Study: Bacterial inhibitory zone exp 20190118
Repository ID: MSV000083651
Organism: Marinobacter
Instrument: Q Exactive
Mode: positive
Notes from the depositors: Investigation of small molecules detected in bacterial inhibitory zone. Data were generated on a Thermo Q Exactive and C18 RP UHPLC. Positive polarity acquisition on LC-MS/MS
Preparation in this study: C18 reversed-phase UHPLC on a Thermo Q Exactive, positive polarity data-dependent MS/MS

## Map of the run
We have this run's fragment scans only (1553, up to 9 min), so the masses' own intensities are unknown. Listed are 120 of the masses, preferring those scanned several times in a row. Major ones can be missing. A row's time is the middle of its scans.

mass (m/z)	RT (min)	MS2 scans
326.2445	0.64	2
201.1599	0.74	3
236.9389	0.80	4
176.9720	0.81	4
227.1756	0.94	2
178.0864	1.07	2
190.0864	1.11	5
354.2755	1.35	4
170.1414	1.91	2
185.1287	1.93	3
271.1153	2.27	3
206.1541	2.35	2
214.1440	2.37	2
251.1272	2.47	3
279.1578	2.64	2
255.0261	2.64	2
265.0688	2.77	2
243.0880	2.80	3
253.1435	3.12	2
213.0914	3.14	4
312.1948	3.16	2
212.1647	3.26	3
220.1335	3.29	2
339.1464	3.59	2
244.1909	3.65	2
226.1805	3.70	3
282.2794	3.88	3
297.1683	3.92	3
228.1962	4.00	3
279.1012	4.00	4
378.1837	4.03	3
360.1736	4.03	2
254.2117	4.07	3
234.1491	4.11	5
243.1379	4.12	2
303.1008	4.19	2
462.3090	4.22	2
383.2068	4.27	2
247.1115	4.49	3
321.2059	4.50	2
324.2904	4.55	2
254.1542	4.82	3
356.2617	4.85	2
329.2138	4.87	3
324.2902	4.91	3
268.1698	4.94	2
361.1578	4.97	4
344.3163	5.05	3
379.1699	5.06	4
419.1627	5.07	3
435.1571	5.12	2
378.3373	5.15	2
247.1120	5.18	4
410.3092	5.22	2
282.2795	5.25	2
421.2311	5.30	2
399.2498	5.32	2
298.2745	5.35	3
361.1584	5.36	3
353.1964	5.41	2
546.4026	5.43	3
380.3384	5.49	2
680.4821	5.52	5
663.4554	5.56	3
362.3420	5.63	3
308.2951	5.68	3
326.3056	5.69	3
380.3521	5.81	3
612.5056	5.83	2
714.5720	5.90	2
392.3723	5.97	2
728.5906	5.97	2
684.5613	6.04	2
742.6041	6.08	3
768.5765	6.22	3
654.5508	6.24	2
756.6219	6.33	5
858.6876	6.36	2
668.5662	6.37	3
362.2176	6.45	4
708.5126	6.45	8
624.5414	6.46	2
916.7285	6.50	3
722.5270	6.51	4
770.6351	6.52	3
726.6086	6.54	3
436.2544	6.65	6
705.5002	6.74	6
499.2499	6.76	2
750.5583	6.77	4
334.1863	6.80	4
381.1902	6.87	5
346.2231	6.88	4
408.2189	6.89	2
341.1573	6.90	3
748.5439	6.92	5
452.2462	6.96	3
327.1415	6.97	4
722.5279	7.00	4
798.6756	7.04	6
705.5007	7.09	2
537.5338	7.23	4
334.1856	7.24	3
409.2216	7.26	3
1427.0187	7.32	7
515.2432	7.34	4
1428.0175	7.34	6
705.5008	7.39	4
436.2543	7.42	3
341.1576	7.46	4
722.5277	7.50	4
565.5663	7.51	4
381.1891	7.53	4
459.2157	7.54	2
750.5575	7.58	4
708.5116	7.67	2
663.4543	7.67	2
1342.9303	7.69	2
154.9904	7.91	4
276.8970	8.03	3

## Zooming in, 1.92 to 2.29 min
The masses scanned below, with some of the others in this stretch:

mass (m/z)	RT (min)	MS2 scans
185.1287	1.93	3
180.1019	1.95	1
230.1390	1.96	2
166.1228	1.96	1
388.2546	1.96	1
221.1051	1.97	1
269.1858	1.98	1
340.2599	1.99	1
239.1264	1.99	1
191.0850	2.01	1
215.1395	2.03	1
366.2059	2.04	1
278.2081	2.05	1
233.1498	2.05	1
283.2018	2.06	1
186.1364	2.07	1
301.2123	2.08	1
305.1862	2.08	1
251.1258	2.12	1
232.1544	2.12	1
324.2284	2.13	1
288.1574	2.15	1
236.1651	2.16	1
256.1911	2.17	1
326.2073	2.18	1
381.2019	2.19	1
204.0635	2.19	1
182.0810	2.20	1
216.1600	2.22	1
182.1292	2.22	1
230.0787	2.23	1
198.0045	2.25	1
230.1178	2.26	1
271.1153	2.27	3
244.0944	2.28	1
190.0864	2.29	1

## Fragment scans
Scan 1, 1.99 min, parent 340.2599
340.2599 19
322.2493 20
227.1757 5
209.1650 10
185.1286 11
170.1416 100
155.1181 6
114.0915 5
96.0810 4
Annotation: Ion formula C18H34N3O3+; adduct and structure open. Confidence 0.98.
Possible structures for C18H33N3O3 [M+H]+ (probability):
O=C1CCCCCNC(=O)CCCCCNC(=O)CCCCCN1, p=0.13
not listed, p=0.87
Assigned peaks:
96.0810 = C6H10N+
114.0915 = C6H12NO+
155.1181 = C8H15N2O+ (loss of C10H19NO2)
185.1286 = C9H17N2O2+ (loss of C9H17NO)
209.1650 = C12H21N2O+ (loss of C6H13NO2)
227.1757 = C12H23N2O2+ (loss of C6H11NO)
322.2493 = C18H32N3O2+ (loss of H2O)
340.2599 = C18H34N3O3+ (precursor)

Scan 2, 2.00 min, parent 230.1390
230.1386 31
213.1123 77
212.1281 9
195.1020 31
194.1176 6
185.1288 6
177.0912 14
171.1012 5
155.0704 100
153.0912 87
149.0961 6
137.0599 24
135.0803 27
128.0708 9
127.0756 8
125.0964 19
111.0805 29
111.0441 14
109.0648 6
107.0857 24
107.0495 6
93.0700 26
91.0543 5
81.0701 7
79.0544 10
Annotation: Ion formula C11H20NO4+; adduct and structure open. Confidence 1.00.
Assigned peaks:
79.0544 = C6H7+ (loss of C5H13NO4)
81.0701 = C6H9+ (loss of C5H11NO4)
91.0543 = C7H7+
93.0700 = C7H9+ (loss of C4H11NO4)
107.0495 = C7H7O+
107.0857 = C8H11+ (loss of C3H9NO4)
109.0648 = C7H9O+ (loss of C4H11NO3)
111.0441 = C6H7O2+ (loss of C5H13NO2)
111.0805 = C7H11O+ (loss of C4H9NO3)
125.0964 = C8H13O+ (loss of C3H7NO3)
127.0756 = C7H11O2+ (loss of C4H9NO2)
135.0803 = C9H11O+
137.0599 = C8H9O2+
149.0961 = C10H13O+
153.0912 = C9H13O2+ (loss of C2H7NO2)
155.0704 = C8H11O3+ (loss of C3H9NO)
171.1012 = C9H15O3+ (loss of C2H5NO)
177.0912 = C11H13O2+ (loss of 2 H2O + NH3)
194.1176 = C11H16NO2+ (loss of 2 H2O)
195.1020 = C11H15O3+ (loss of H2O + NH3)
212.1281 = C11H18NO3+ (loss of H2O)
213.1123 = C11H17O4+ (loss of NH3)
230.1386 = C11H20NO4+ (precursor)

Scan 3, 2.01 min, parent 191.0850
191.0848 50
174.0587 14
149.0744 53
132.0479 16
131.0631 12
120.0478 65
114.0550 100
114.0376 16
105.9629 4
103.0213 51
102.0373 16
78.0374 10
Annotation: Ion formula C7H15N2O2S+; adduct and structure open. Confidence 1.00. Likely class: Carboxylic acids and derivatives.
Assigned peaks:
78.0374 = C2H8NS+ (loss of C5H7NO2)
102.0373 = C4H8NS+ (loss of C3H7NO2)
103.0213 = C4H7OS+ (loss of C3H8N2O)
114.0376 = C5H8NS+ (loss of C2H7NO2)
114.0550 = C5H8NO2+ (loss of C2H7NS)
120.0478 = C4H10NOS+ (loss of C3H5NO)
131.0631 = C5H11N2S+ (loss of C2H4O2)
132.0479 = C5H10NOS+ (loss of C2H5NO)
149.0744 = C5H13N2OS+ (loss of C2H2O)
174.0587 = C7H12NO2S+ (loss of NH3)
191.0848 = C7H15N2O2S+ (precursor)

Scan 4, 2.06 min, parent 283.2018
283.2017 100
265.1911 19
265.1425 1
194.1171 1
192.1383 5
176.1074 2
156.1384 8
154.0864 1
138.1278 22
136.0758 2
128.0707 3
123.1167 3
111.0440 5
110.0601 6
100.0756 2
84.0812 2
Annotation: Ion formula C15H27N2O3+; adduct and structure open. Confidence 0.99.
Assigned peaks:
84.0812 = C5H10N+ (loss of C10H17NO3)
100.0756 = C5H10NO+ (loss of C10H17NO2)
110.0601 = C6H8NO+ (loss of C9H19NO2)
111.0440 = C6H7O2+ (loss of C9H20N2O)
123.1167 = C9H15+ (loss of C6H12N2O3)
128.0707 = C6H10NO2+ (loss of C9H17NO)
136.0758 = C8H10NO+ (loss of C7H17NO2)
138.1278 = C9H16N+ (loss of C6H11NO3)
154.0864 = C8H12NO2+ (loss of C7H15NO)
156.1384 = C9H18NO+ (loss of C6H9NO2)
192.1383 = C12H18NO+ (loss of C3H9NO2)
194.1171 = C11H16NO2+ (loss of C4H11NO)
265.1911 = C15H25N2O2+ (loss of H2O)
283.2017 = C15H27N2O3+ (precursor)

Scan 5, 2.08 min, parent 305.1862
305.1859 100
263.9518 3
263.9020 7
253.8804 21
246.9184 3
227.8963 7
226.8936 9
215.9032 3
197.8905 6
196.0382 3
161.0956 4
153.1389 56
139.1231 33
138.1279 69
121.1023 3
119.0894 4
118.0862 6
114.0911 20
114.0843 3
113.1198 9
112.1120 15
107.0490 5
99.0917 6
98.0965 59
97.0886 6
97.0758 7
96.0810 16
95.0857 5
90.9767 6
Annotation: Tentative composition C17H25N2O3+. Confidence 0.66.
Assigned peaks:
95.0857 = C7H11+
96.0810 = C6H10N+
97.0758 = C5H9N2+
98.0965 = C6H12N+
99.0917 = C5H11N2+
107.0490 = C7H7O+ (loss of C10H18N2O2)
112.1120 = C7H14N+ (loss of C10H11NO3)
114.0911 = C6H12NO+ (loss of C11H13NO2)
118.0862 = C5H12NO2+ (loss of C12H13NO)
138.1279 = C9H16N+ (loss of C8H9NO3)
139.1231 = C8H15N2+ (loss of C9H10O3)
153.1389 = C9H17N2+ (loss of C8H8O3)
161.0956 = C11H13O+ (loss of C6H12N2O2)
305.1859 = C17H25N2O3+ (precursor)

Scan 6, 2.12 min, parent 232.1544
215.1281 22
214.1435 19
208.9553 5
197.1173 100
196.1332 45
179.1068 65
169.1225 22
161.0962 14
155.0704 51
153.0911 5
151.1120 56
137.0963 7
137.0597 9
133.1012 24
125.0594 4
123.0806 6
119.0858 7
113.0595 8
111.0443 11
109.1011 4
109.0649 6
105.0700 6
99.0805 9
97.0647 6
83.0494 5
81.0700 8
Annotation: Ion formula C11H22NO4+; adduct and structure open. Confidence 1.00.
Assigned peaks:
81.0700 = C6H9+ (loss of C5H13NO4)
83.0494 = C5H7O+ (loss of C6H15NO3)
97.0647 = C6H9O+ (loss of C5H13NO3)
99.0805 = C6H11O+ (loss of C5H11NO3)
105.0700 = C8H9+
109.0649 = C7H9O+
109.1011 = C8H13+ (loss of C3H9NO4)
111.0443 = C6H7O2+
113.0595 = C6H9O2+ (loss of C5H13NO2)
119.0858 = C9H11+
123.0806 = C8H11O+
125.0594 = C7H9O2+
133.1012 = C10H13+
137.0597 = C8H9O2+
137.0963 = C9H13O+
151.1120 = C10H15O+
153.0911 = C9H13O2+
155.0704 = C8H11O3+
161.0962 = C11H13O+
169.1225 = C10H17O2+ (loss of CH5NO2)
179.1068 = C11H15O2+ (loss of 2 H2O + NH3)
196.1332 = C11H18NO2+ (loss of 2 H2O)
197.1173 = C11H17O3+ (loss of H2O + NH3)
214.1435 = C11H20NO3+ (loss of H2O)
215.1281 = C11H19O4+ (loss of NH3)

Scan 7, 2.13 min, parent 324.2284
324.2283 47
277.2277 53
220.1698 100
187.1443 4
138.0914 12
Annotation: Tentative composition C17H30N3O3+. Confidence 0.81.
Assigned peaks:
138.0914 = C8H12NO+ (loss of C9H18N2O2)
187.1443 = C9H19N2O2+ (loss of C8H11NO)
220.1698 = C14H22NO+ (loss of C3H8N2O2)
324.2283 = C17H30N3O3+ (precursor)

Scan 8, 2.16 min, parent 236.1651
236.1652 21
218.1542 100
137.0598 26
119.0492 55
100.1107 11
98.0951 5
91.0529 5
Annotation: Ion C14H22NO2+, likely [M+H]+ of C14H21NO2; structure open. Confidence 0.97.
Assigned peaks:
119.0492 = C8H7O+ (loss of C6H15NO)
137.0598 = C8H9O2+ (loss of C6H13N)
218.1542 = C14H20NO+ (loss of H2O)
236.1652 = C14H22NO2+ (precursor)

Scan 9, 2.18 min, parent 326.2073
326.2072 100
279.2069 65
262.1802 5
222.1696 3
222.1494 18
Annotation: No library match. Formula candidates: C16H28N3O4+ 0.88. If right, neutral C16H27N3O4, [M+H]+. Under C16H28N3O4+: assigned ions: 222.1696 C10H24NO4+, 222.1494 C13H20NO2+.

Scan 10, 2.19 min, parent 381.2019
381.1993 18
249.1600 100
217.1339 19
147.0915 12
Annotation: Tentative composition C19H29N2O6+. Confidence 0.69.
Possible structures for C19H28N2O6 [M+H]+ (probability):
CCCCCCCCc1cc2cn(C3OC(CO)C(O)C3O)c(=O)nc2o1, p=0.09
CCCCCCCCC#Cc1cn(C2OC(CO)C(O)C2O)c(=O)[nH]c1=O, p=0.05
not listed, p=0.86
Assigned peaks:
147.0915 = C9H11N2+
217.1339 = C13H17N2O+ (loss of C6H12O5)
249.1600 = C14H21N2O2+ (loss of C5H8O4)
381.1993 = C19H29N2O6+ (precursor)

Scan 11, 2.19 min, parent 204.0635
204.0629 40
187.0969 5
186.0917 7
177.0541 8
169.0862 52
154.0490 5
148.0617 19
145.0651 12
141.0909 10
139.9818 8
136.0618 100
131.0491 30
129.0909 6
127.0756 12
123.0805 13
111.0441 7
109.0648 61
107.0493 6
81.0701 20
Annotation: Ion formula C9H11NNaO3+; adduct and structure open. Another ion of the same compound would help confirm this.

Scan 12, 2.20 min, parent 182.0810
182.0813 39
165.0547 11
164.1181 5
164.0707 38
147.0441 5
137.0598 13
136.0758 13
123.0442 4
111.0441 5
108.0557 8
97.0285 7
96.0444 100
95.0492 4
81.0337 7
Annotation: Ion formula C9H12NO3+; adduct and structure open. Confidence 0.99.
Assigned peaks:
81.0337 = C5H5O+ (loss of C4H7NO2)
95.0492 = C6H7O+ (loss of C3H5NO2)
96.0444 = C5H6NO+ (loss of C4H6O2)
97.0285 = C5H5O2+ (loss of C4H7NO)
111.0441 = C6H7O2+ (loss of C3H5NO)
123.0442 = C7H7O2+ (loss of C2H5NO)
136.0758 = C8H10NO+ (loss of CH2O2)
137.0598 = C8H9O2+ (loss of CH3NO)
147.0441 = C9H7O2+ (loss of H2O + NH3)
164.0707 = C9H10NO2+ (loss of H2O)
165.0547 = C9H9O3+ (loss of NH3)
182.0813 = C9H12NO3+ (precursor)

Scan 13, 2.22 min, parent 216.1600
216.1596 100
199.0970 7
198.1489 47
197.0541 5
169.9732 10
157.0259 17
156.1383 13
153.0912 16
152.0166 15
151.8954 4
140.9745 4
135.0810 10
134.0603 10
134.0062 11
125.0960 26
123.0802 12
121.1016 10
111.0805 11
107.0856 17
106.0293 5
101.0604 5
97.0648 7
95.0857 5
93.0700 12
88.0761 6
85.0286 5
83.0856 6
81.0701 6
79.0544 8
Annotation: Ion formula C11H22NO3+; adduct and structure open. Confidence 0.99.
Assigned peaks:
79.0544 = C6H7+
81.0701 = C6H9+ (loss of C5H13NO3)
83.0856 = C6H11+ (loss of C5H11NO3)
85.0286 = C4H5O2+ (loss of C7H17NO)
93.0700 = C7H9+
95.0857 = C7H11+ (loss of C4H11NO3)
97.0648 = C6H9O+ (loss of C5H13NO2)
101.0604 = C5H9O2+ (loss of C6H13NO)
107.0856 = C8H11+
111.0805 = C7H11O+ (loss of C4H11NO2)
121.1016 = C9H13+
123.0802 = C8H11O+
125.0960 = C8H13O+ (loss of C3H9NO2)
135.0810 = C9H11O+
153.0912 = C9H13O2+
156.1383 = C9H18NO+ (loss of C2H4O2)
198.1489 = C11H20NO2+ (loss of H2O)
216.1596 = C11H22NO3+ (precursor)

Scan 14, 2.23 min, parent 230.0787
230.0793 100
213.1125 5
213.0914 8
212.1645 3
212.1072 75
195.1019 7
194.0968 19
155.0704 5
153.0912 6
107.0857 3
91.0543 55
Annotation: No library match. No formula scored well. Low-mass fragments fit 155.0704 C8H11O3+, 91.0543 C7H7+.

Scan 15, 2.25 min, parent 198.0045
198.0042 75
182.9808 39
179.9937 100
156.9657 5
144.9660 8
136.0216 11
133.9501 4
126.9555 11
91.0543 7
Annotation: Ion C8H8NOS2+, likely [M+H]+ of C8H7NOS2; structure open. Confidence 0.98.
Possible structures for C8H7NOS2 [M+H]+ (probability):
2-methylsulfinyl-1,3-benzothiazole, CS(=O)c1nc2ccccc2s1 (in silico), p=0.20
not listed, p=0.80
Assigned peaks:
91.0543 = C7H7+ (loss of CHNOS2)
126.9555 = C4HNS2+•
136.0216 = C7H6NS+ (loss of CH2OS)
179.9937 = C8H6NS2+ (loss of H2O)
182.9808 = C7H5NOS2+•
198.0042 = C8H8NOS2+ (precursor)

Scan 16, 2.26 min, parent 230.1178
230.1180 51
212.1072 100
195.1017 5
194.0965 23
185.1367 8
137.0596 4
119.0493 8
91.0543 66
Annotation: Ion C14H16NO2+, likely [M+H]+ of C14H15NO2; structure open. Confidence 0.89.
Assigned peaks:
91.0543 = C7H7+ (loss of C7H9NO2)
119.0493 = C8H7O+ (loss of C6H9NO)
137.0596 = C8H9O2+ (loss of C6H7N)
194.0965 = C14H12N+ (loss of 2 H2O)
212.1072 = C14H14NO+ (loss of H2O)
230.1180 = C14H16NO2+ (precursor)

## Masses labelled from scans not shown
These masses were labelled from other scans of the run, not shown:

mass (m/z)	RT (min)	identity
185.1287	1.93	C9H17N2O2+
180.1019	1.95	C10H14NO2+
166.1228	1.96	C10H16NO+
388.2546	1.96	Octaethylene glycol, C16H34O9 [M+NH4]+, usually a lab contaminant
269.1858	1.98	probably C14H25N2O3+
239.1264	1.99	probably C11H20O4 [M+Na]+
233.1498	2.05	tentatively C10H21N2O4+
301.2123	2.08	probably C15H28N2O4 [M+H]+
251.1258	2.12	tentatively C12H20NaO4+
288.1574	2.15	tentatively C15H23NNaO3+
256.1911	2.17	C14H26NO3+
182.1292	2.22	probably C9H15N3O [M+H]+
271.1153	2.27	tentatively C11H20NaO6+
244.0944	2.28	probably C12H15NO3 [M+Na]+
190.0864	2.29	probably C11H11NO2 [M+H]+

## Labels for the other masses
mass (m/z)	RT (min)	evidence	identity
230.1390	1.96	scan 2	C11H20NO4+
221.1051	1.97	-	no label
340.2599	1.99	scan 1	C18H34N3O3+
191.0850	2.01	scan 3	C7H15N2O2S+
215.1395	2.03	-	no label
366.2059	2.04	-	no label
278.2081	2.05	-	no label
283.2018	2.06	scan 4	C15H27N2O3+
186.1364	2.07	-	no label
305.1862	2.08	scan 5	tentatively C17H25N2O3+
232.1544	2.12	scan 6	C11H22NO4+
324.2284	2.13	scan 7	tentatively C17H30N3O3+
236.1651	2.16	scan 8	probably C14H21NO2 [M+H]+
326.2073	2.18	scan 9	no label
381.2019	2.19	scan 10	tentatively C19H29N2O6+
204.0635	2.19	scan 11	probably C9H11NNaO3+
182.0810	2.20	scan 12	C9H12NO3+
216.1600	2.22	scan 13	C11H22NO3+
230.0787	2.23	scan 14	no label
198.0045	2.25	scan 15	probably C8H7NOS2 [M+H]+
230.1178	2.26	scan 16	probably C14H15NO2 [M+H]+